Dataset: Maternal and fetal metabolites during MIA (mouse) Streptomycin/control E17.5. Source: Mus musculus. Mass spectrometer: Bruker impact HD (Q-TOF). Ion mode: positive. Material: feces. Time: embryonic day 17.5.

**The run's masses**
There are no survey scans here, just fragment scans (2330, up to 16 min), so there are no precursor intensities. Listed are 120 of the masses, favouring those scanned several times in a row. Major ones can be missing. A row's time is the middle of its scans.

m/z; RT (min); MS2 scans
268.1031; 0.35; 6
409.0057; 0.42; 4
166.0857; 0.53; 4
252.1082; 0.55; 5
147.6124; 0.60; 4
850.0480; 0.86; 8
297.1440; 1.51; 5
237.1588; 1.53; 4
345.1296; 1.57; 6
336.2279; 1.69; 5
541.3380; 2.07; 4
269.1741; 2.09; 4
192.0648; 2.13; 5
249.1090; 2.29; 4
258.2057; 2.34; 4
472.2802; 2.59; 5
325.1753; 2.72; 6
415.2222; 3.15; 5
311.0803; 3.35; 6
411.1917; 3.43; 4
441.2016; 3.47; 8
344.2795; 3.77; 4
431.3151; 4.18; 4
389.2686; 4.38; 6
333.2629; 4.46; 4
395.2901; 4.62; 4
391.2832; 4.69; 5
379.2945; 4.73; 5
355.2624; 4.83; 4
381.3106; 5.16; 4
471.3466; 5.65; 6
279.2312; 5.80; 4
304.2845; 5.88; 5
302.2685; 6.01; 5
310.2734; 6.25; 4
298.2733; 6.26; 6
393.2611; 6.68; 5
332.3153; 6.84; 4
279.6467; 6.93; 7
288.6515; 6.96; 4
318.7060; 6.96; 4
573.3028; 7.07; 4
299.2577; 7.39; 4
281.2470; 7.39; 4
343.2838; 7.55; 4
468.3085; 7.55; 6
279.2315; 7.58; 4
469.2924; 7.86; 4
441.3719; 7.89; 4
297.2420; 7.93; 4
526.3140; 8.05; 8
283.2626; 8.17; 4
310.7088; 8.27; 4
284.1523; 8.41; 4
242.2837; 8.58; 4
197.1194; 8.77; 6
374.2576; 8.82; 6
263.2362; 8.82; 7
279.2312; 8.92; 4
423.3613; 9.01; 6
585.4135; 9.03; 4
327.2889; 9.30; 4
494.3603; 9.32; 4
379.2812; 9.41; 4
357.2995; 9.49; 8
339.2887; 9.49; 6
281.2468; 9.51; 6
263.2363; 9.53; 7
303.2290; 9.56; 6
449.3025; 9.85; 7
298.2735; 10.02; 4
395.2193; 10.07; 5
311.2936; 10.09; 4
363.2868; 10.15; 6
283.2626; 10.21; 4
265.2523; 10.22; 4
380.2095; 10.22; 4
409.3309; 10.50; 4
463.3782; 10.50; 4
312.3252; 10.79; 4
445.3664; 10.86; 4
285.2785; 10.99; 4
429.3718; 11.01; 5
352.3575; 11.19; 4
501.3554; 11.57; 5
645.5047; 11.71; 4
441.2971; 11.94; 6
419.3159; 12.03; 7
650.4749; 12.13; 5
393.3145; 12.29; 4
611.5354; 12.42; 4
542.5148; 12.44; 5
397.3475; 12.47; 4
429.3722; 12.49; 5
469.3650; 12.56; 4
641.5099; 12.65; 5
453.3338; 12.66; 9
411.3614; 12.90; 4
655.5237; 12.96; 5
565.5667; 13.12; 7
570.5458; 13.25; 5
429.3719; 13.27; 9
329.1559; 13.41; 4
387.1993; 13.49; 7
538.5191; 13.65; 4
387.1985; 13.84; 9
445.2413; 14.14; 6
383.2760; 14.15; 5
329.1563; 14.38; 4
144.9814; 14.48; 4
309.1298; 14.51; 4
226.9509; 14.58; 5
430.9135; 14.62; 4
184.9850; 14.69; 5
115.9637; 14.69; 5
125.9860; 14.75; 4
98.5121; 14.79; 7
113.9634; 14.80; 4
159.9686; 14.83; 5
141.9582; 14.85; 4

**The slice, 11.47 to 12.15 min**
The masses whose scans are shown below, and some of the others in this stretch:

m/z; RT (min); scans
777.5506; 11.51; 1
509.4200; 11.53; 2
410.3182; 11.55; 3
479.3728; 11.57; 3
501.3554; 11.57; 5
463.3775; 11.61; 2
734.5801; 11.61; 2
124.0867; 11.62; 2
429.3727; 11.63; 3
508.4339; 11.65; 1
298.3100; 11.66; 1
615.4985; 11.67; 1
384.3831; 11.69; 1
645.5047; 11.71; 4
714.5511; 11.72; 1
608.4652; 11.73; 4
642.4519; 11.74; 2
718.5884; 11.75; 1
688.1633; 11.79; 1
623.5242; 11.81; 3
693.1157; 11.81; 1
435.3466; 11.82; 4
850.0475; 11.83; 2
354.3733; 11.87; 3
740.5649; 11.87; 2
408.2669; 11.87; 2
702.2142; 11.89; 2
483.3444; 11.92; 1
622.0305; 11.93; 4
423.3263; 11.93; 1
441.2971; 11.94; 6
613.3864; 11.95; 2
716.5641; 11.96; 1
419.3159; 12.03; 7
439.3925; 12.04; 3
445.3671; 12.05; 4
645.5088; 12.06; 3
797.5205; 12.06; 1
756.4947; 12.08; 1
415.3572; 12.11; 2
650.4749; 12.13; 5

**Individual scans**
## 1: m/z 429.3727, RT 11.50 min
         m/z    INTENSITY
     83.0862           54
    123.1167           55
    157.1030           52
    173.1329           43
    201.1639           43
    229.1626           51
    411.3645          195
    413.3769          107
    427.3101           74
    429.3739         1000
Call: Ion formula probably C29H49O2+.

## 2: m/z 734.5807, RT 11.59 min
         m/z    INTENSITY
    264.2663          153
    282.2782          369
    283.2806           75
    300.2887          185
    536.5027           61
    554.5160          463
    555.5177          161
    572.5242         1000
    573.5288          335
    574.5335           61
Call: Ion C40H80NO10+, likely [M+H]+ of C40H79NO10; structure open. Confidence 0.99. Likely class: Sphingolipids.
Fragment ions:
  572.5242 = C34H70NO5+ loss of C6H10O5
  536.5027 = C34H66NO3+ loss of C6H14O7
  300.2887 = C18H38NO2+
  282.2782 = C18H36NO+

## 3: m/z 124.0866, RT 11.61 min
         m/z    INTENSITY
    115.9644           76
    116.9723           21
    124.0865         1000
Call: Ion formula probably C6H10N3+. A better scan would help confirm this.

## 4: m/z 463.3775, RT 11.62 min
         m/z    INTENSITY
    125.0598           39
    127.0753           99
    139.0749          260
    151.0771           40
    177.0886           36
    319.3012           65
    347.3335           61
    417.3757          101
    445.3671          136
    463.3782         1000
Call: Ion C29H51O4+, likely [M+H]+ of C29H50O4; structure open. Confidence 0.85.
Fragment ions:
  463.3782 = C29H51O4+ (precursor)
  445.3671 = C29H49O3+ loss of H2O
  139.0749 = C8H11O2+
  127.0753 = C7H11O2+
  125.0598 = C7H9O2+
Structure candidates for C29H50O4 [M+H]+, most likely first:
  Alpha-Tocospiro A, CC(=O)C1(O)C(C)=C(C)C(=O)C12CCC(C)(CCCC(C)CCCC(C)CCCC(C)C)O2: 0.15
  CC(=O)C12OC(C)(CCCC(C)CCCC(C)CCCC(C)C)CCC1(O)C(=O)C(C)=C2C: 0.09
  CC1=C(CCC(C)(O)CCCC(C)CCCC(C)CCCC(C)C)C(=O)C2(C)OC2(C)C1=O: 0.05
  CC1=C(C)C(=O)C2(C)OC(C)(CCCC(C)CCCC(C)CCCC(C)C)CCC2(O)C1=O: 0.04
  CC1=C(C)C(=O)C2(CCC(C)(O)CCCC(C)CCCC(C)CCCC(C)C)OC2(C)C1=O: 0.04
  other: 0.63

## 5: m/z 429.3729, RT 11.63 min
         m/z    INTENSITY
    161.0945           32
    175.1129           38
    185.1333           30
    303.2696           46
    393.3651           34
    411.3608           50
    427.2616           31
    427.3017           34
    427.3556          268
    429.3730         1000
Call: Ion formula probably C29H49O2+.

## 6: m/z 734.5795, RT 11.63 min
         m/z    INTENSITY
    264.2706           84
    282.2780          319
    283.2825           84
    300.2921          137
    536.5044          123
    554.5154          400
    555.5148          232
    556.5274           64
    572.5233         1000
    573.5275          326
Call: Ion C40H80NO10+, likely [M+H]+ of C40H79NO10; structure open. Confidence 0.98. Likely class: Sphingolipids.
Fragment ions:
  572.5233 = C34H70NO5+ loss of C6H10O5
  556.5274 = C34H70NO4+ loss of C6H10O6
  555.5148 = C38H67O2+
  554.5154 = C34H68NO4+ loss of C6H12O6
  536.5044 = C34H66NO3+ loss of C6H14O7
  282.2780 = C18H36NO+

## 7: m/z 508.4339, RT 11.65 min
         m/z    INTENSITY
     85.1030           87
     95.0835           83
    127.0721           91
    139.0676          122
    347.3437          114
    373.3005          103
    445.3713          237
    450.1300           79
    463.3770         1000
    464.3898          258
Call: Precursor loses C2H7N to 463.3770. Ranked ion formulas (unconfirmed): C31H58NO4+ 0.10.

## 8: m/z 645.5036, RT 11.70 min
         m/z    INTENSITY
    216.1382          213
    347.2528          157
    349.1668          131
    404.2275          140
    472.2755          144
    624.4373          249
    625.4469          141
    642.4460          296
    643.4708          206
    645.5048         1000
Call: Ion formula probably C38H70NaO6+. A better scan would help confirm this. Much of the strong signal is not assigned to this ion.

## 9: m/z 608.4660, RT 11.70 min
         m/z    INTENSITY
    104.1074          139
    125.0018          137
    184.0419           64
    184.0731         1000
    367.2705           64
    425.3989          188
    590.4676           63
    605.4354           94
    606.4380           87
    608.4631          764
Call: lysophosphatidylcholine; LPC 24:0; C32H66NO7P; [M+H]+.
Fragment ions:
  608.4631 = C32H67NO7P+ (precursor)
  425.3989 = C27H53O3+ loss of C5H14NO4P
  184.0731 = C5H15NO4P+
  104.1074 = C5H14NO+

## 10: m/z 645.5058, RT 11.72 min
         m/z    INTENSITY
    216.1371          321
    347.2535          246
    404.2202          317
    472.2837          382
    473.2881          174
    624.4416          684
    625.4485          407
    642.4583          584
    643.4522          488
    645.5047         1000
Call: Ion formula probably C38H70NaO6+. A better scan would help confirm this.

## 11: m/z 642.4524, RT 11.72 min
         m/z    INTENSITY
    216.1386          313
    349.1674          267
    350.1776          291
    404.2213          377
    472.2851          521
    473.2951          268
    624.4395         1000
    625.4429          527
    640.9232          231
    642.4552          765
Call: Precursor loses H2O to 624.4395.

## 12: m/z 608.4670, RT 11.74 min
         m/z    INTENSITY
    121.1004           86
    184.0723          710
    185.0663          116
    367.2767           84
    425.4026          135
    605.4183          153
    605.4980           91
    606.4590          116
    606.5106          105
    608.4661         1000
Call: lysophosphatidylcholine; LPC 24:0; C32H66NO7P; [M+H]+.
Fragment ions:
  608.4661 = C32H67NO7P+ (precursor)
  425.4026 = C30H51N+•
  184.0723 = C5H15NO4P+
  121.1004 = C9H13+

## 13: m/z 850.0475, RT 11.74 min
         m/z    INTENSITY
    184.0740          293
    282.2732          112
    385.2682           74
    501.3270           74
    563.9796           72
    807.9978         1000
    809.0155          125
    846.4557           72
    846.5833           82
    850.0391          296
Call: Precursor loses C3H6 to 807.9978.

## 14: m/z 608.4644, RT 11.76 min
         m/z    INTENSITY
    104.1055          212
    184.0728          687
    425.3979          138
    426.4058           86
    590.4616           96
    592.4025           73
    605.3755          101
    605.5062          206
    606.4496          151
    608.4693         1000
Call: Level 3: LPC 24:0 | C32H66NO7P | [M+H]+.
Fragment ions:
  608.4693 = C32H67NO7P+ (precursor)
  425.3979 = C27H53O3+ loss of C5H14NO4P
  184.0728 = C5H15NO4P+

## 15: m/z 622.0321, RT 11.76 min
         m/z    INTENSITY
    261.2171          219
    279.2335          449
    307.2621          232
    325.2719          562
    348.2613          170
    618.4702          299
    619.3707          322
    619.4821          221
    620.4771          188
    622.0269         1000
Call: Unknown.

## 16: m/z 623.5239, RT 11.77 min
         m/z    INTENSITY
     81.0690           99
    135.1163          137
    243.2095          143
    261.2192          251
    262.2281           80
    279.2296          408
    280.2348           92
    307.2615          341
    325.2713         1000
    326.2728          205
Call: Ion formula probably C38H71O6+. A better scan would help confirm this. Confidence 0.81.
Fragment ions:
  325.2713 = C20H37O3+
  307.2615 = C20H35O2+
  261.2192 = C18H29O+
  243.2095 = C18H27+
  135.1163 = C10H15+
  81.0690 = C6H9+
Structure candidates for C38H70O6 [M+H]+, most likely first:
  CCCCCCC(O)CC=CCCCCCCCC(=O)OCCOC(=O)CCCCCCCC=CCC(O)CCCCCC: 0.27
  other: 0.73

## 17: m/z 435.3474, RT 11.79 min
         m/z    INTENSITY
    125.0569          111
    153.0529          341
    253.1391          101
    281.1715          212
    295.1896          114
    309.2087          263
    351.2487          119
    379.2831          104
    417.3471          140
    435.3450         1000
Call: Ion formula probably C27H47O4+. A better scan would help confirm this.

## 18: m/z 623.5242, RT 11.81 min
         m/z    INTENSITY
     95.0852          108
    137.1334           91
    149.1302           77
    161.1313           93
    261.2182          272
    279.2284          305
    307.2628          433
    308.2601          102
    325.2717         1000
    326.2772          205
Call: Ion formula probably C38H71O6+. A better scan would help confirm this. Confidence 0.81.
Fragment ions:
  325.2717 = C20H37O3+
  307.2628 = C20H35O2+
  161.1313 = C12H17+
  95.0852 = C7H11+
Structure candidates for C38H70O6 [M+H]+, most likely first:
  CCCCCCC(O)CC=CCCCCCCCC(=O)OCCOC(=O)CCCCCCCC=CCC(O)CCCCCC: 0.27
  other: 0.73

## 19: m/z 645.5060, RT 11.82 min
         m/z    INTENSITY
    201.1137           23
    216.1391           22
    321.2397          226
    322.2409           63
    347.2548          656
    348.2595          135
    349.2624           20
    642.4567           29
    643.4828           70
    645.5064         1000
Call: Ion formula probably C38H70NaO6+. Confidence 0.76.
Fragment ions:
  645.5064 = C38H70NaO6+ (precursor)
  347.2548 = C20H36NaO3+
  321.2397 = C18H34NaO3+
Structure candidates for C38H70O6 [M+Na]+, most likely first:
  CCCCCCCCC1OC1CCCCCCCC(=O)OCCOC(=O)CCCCCCCC1OC1CCCCCCCC: 0.16
  CCCCCCC(O)CC=CCCCCCCCC(=O)OCCOC(=O)CCCCCCCC=CCC(O)CCCCCC: 0.14
  other: 0.70

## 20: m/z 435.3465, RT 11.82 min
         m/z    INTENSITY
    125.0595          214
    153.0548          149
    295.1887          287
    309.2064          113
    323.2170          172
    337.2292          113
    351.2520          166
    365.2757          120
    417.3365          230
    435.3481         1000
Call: Composition C27H47O4+; not identified further. Confidence 0.97.
Fragment ions:
  435.3481 = C27H47O4+ (precursor)
  417.3365 = C27H45O3+ loss of H2O
  351.2520 = C21H35O4+ loss of C6H12
  309.2064 = C18H29O4+ loss of C9H18
  295.1887 = C17H27O4+ loss of C10H20
  153.0548 = C8H9O3+
  125.0595 = C7H9O2+

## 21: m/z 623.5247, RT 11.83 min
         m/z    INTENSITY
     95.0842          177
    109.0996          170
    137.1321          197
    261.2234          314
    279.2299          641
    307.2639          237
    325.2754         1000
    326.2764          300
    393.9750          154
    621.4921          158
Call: Ion formula probably C38H71O6+.

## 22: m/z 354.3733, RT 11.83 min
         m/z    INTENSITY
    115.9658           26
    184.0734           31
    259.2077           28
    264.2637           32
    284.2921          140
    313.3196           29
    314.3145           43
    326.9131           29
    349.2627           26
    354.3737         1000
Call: Ion formula probably C23H48NO+. A better scan would help confirm this.

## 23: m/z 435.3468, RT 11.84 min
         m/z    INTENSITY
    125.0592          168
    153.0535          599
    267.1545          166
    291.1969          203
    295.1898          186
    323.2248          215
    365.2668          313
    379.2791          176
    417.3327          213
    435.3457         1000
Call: Ion formula probably C27H47O4+.

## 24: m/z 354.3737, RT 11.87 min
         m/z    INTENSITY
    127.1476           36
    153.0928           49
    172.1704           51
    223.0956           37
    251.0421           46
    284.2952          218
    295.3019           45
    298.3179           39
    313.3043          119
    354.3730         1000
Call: Ion formula probably C23H48NO+. A better scan would help confirm this.

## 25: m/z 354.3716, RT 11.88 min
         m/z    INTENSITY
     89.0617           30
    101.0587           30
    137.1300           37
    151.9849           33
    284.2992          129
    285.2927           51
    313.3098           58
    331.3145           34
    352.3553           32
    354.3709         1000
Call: Ion formula probably C23H48NO+. A better scan would help confirm this.

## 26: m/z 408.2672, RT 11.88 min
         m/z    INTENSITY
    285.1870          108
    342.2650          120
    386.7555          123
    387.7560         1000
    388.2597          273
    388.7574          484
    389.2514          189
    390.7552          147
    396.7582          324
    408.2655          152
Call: Precursor loses HF to 388.2597.

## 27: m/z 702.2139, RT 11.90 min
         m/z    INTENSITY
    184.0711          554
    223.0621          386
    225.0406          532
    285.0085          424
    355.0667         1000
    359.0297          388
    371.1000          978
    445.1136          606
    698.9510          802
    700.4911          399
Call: No annotation.

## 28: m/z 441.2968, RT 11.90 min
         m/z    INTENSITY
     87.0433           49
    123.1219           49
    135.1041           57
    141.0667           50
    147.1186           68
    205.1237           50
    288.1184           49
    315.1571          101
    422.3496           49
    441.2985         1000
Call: Ion formula probably C26H42NaO4+.

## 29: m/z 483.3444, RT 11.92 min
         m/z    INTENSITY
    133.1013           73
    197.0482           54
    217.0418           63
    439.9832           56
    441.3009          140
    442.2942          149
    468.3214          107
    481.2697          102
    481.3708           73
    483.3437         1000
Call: Fragments with one fitting formula: 133.1013 C10H13+.

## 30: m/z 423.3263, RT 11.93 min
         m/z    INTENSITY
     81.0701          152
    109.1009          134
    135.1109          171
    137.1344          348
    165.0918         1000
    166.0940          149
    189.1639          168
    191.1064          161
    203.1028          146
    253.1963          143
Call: Ion formula probably C29H43O2+.

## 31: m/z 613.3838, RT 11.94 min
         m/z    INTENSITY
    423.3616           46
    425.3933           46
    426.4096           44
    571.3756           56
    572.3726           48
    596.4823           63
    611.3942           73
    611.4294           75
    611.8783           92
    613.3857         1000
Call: No annotation.

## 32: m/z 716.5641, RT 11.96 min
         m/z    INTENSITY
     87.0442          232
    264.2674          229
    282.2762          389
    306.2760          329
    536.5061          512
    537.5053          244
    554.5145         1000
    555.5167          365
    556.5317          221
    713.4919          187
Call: Ion formula probably C40H78NO9+. A better scan would help confirm this.

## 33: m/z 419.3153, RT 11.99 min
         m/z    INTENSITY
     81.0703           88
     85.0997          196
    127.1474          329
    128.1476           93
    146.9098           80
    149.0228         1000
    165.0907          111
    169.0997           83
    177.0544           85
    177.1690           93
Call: Composition C26H43O4+; not identified further. Confidence 0.99.
Fragment ions:
  177.0544 = C10H9O3+
  165.0907 = C10H13O2+
  149.0228 = C8H5O3+
  127.1474 = C9H19+
  81.0703 = C6H9+
Structure candidates for C26H42O4 [M+H]+, most likely first:
  Diisononyl phthalate, CC(C)CCCCCCOC(=O)c1ccccc1C(=O)OCCCCCCC(C)C: 0.25
  Dinonyl phthalate, CCCCCCCCCOC(=O)c1ccccc1C(=O)OCCCCCCCCC: 0.04
  CCCC(C)(C)CCCOC(=O)c1ccccc1C(=O)OCCCC(C)CC(C)C: 0.04
  bis(4,5,5-trimethylhexyl) benzene-1,2-dicarboxylate, CC(CCCOC(=O)c1ccccc1C(=O)OCCCC(C)C(C)(C)C)C(C)(C)C: 0.04
  Bis(3,5,5-trimethylhexyl) phthalate, CC(CCOC(=O)c1ccccc1C(=O)OCCC(C)CC(C)(C)C)CC(C)(C)C: 0.04
  other: 0.59

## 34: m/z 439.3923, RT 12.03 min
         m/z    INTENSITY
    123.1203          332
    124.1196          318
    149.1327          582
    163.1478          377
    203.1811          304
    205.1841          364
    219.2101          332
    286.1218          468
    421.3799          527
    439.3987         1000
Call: Precursor loses H2O to 421.3799. Fragments with one fitting formula: 163.1478 C12H19+, 149.1327 C11H17+.

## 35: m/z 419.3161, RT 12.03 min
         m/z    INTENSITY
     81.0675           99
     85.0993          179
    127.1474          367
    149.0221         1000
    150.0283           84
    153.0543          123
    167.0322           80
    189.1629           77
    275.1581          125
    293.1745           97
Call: Composition C26H43O4+; not identified further. Confidence 0.97. Likely class: Benzene and substituted derivatives.
Fragment ions:
  293.1745 = C17H25O4+ loss of C9H18
  189.1629 = C14H21+
  153.0543 = C8H9O3+
  149.0221 = C8H5O3+
  127.1474 = C9H19+
Structure candidates for C26H42O4 [M+H]+, most likely first:
  Diisononyl phthalate, CC(C)CCCCCCOC(=O)c1ccccc1C(=O)OCCCCCCC(C)C: 0.25
  Dinonyl phthalate, CCCCCCCCCOC(=O)c1ccccc1C(=O)OCCCCCCCCC: 0.03
  Bis(3,5,5-trimethylhexyl) phthalate, CC(CCOC(=O)c1ccccc1C(=O)OCCC(C)CC(C)(C)C)CC(C)(C)C: 0.03
  other: 0.69

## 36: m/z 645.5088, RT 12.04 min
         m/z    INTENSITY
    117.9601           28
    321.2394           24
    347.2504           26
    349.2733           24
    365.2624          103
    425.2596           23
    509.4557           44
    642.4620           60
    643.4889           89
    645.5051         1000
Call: Ion formula probably C40H69O6+.

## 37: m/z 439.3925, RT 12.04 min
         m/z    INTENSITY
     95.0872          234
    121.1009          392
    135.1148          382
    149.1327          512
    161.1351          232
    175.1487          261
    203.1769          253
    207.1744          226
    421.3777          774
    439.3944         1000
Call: Composition C31H51O+; not identified further.

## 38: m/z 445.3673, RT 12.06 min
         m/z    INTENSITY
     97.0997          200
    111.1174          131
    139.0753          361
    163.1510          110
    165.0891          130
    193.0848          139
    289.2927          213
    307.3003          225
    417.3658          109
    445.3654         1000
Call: Composition C29H49O3+; not identified further.

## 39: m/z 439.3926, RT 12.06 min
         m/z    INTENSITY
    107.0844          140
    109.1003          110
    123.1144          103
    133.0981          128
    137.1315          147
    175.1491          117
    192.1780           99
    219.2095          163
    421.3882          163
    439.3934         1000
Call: Ion formula probably C31H51O+.

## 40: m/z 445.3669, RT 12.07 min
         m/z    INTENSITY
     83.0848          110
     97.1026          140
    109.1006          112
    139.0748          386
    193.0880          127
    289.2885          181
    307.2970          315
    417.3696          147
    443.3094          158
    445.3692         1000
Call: Fragments with one fitting formula: 109.1006 C8H13+, 83.0848 C6H11+.

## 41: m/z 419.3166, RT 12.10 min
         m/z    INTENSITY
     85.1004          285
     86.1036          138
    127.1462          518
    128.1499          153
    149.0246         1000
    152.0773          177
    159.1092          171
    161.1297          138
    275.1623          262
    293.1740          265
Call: Composition C26H43O4+; not identified further. A better scan would help confirm this.

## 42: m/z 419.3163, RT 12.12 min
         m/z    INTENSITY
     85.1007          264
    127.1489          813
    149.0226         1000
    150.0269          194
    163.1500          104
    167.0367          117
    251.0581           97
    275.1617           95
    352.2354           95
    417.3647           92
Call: Ion formula probably C26H43O4+. Confidence 0.87. Likely class: Benzene and substituted derivatives.
Fragment ions:
  149.0226 = C8H5O3+
  85.1007 = C6H13+
Structure candidates for C26H42O4 [M+H]+, most likely first:
  Diisononyl phthalate, CC(C)CCCCCCOC(=O)c1ccccc1C(=O)OCCCCCCC(C)C: 0.25
  Bis(3,5,5-trimethylhexyl) phthalate, CC(CCOC(=O)c1ccccc1C(=O)OCCC(C)CC(C)(C)C)CC(C)(C)C: 0.04
  other: 0.71

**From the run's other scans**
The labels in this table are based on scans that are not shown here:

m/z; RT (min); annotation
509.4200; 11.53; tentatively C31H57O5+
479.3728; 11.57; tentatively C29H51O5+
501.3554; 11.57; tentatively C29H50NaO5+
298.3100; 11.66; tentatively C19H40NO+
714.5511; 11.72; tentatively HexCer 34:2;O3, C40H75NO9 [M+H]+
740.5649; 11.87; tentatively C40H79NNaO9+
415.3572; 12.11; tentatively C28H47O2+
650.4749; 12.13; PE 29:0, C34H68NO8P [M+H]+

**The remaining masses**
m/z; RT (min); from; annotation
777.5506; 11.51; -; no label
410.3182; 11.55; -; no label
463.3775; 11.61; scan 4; probably C29H50O4 [M+H]+
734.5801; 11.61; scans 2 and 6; probably C40H79NO10 [M+H]+
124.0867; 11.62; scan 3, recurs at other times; tentatively C6H10N3+ (perhaps background, or a peak's tail)
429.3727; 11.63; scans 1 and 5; tentatively C29H49O2+
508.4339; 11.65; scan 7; no label
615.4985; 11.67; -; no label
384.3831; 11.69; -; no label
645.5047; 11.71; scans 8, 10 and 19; tentatively C38H70NaO6+ (the spectrum may be mixed)
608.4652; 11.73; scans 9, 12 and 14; LPC 24:0, C32H66NO7P [M+H]+
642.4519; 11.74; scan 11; no label
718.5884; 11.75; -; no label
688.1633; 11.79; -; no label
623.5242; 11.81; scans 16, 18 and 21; tentatively C38H71O6+
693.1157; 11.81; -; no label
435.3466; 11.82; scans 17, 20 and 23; tentatively C27H47O4+
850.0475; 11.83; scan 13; no label
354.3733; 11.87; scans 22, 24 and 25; tentatively C23H48NO+
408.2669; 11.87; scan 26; no label
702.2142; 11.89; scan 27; no label
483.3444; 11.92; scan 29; no label
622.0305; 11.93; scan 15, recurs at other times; no label (perhaps background, or a peak's tail)
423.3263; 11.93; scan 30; tentatively C29H43O2+
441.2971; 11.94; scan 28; tentatively C26H42NaO4+
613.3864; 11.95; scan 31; no label
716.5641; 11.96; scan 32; tentatively C40H78NO9+
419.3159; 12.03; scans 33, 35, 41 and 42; C26H43O4+
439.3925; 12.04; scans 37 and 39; probably C31H51O+
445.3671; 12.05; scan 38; probably C29H49O3+
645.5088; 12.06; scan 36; tentatively C40H69O6+
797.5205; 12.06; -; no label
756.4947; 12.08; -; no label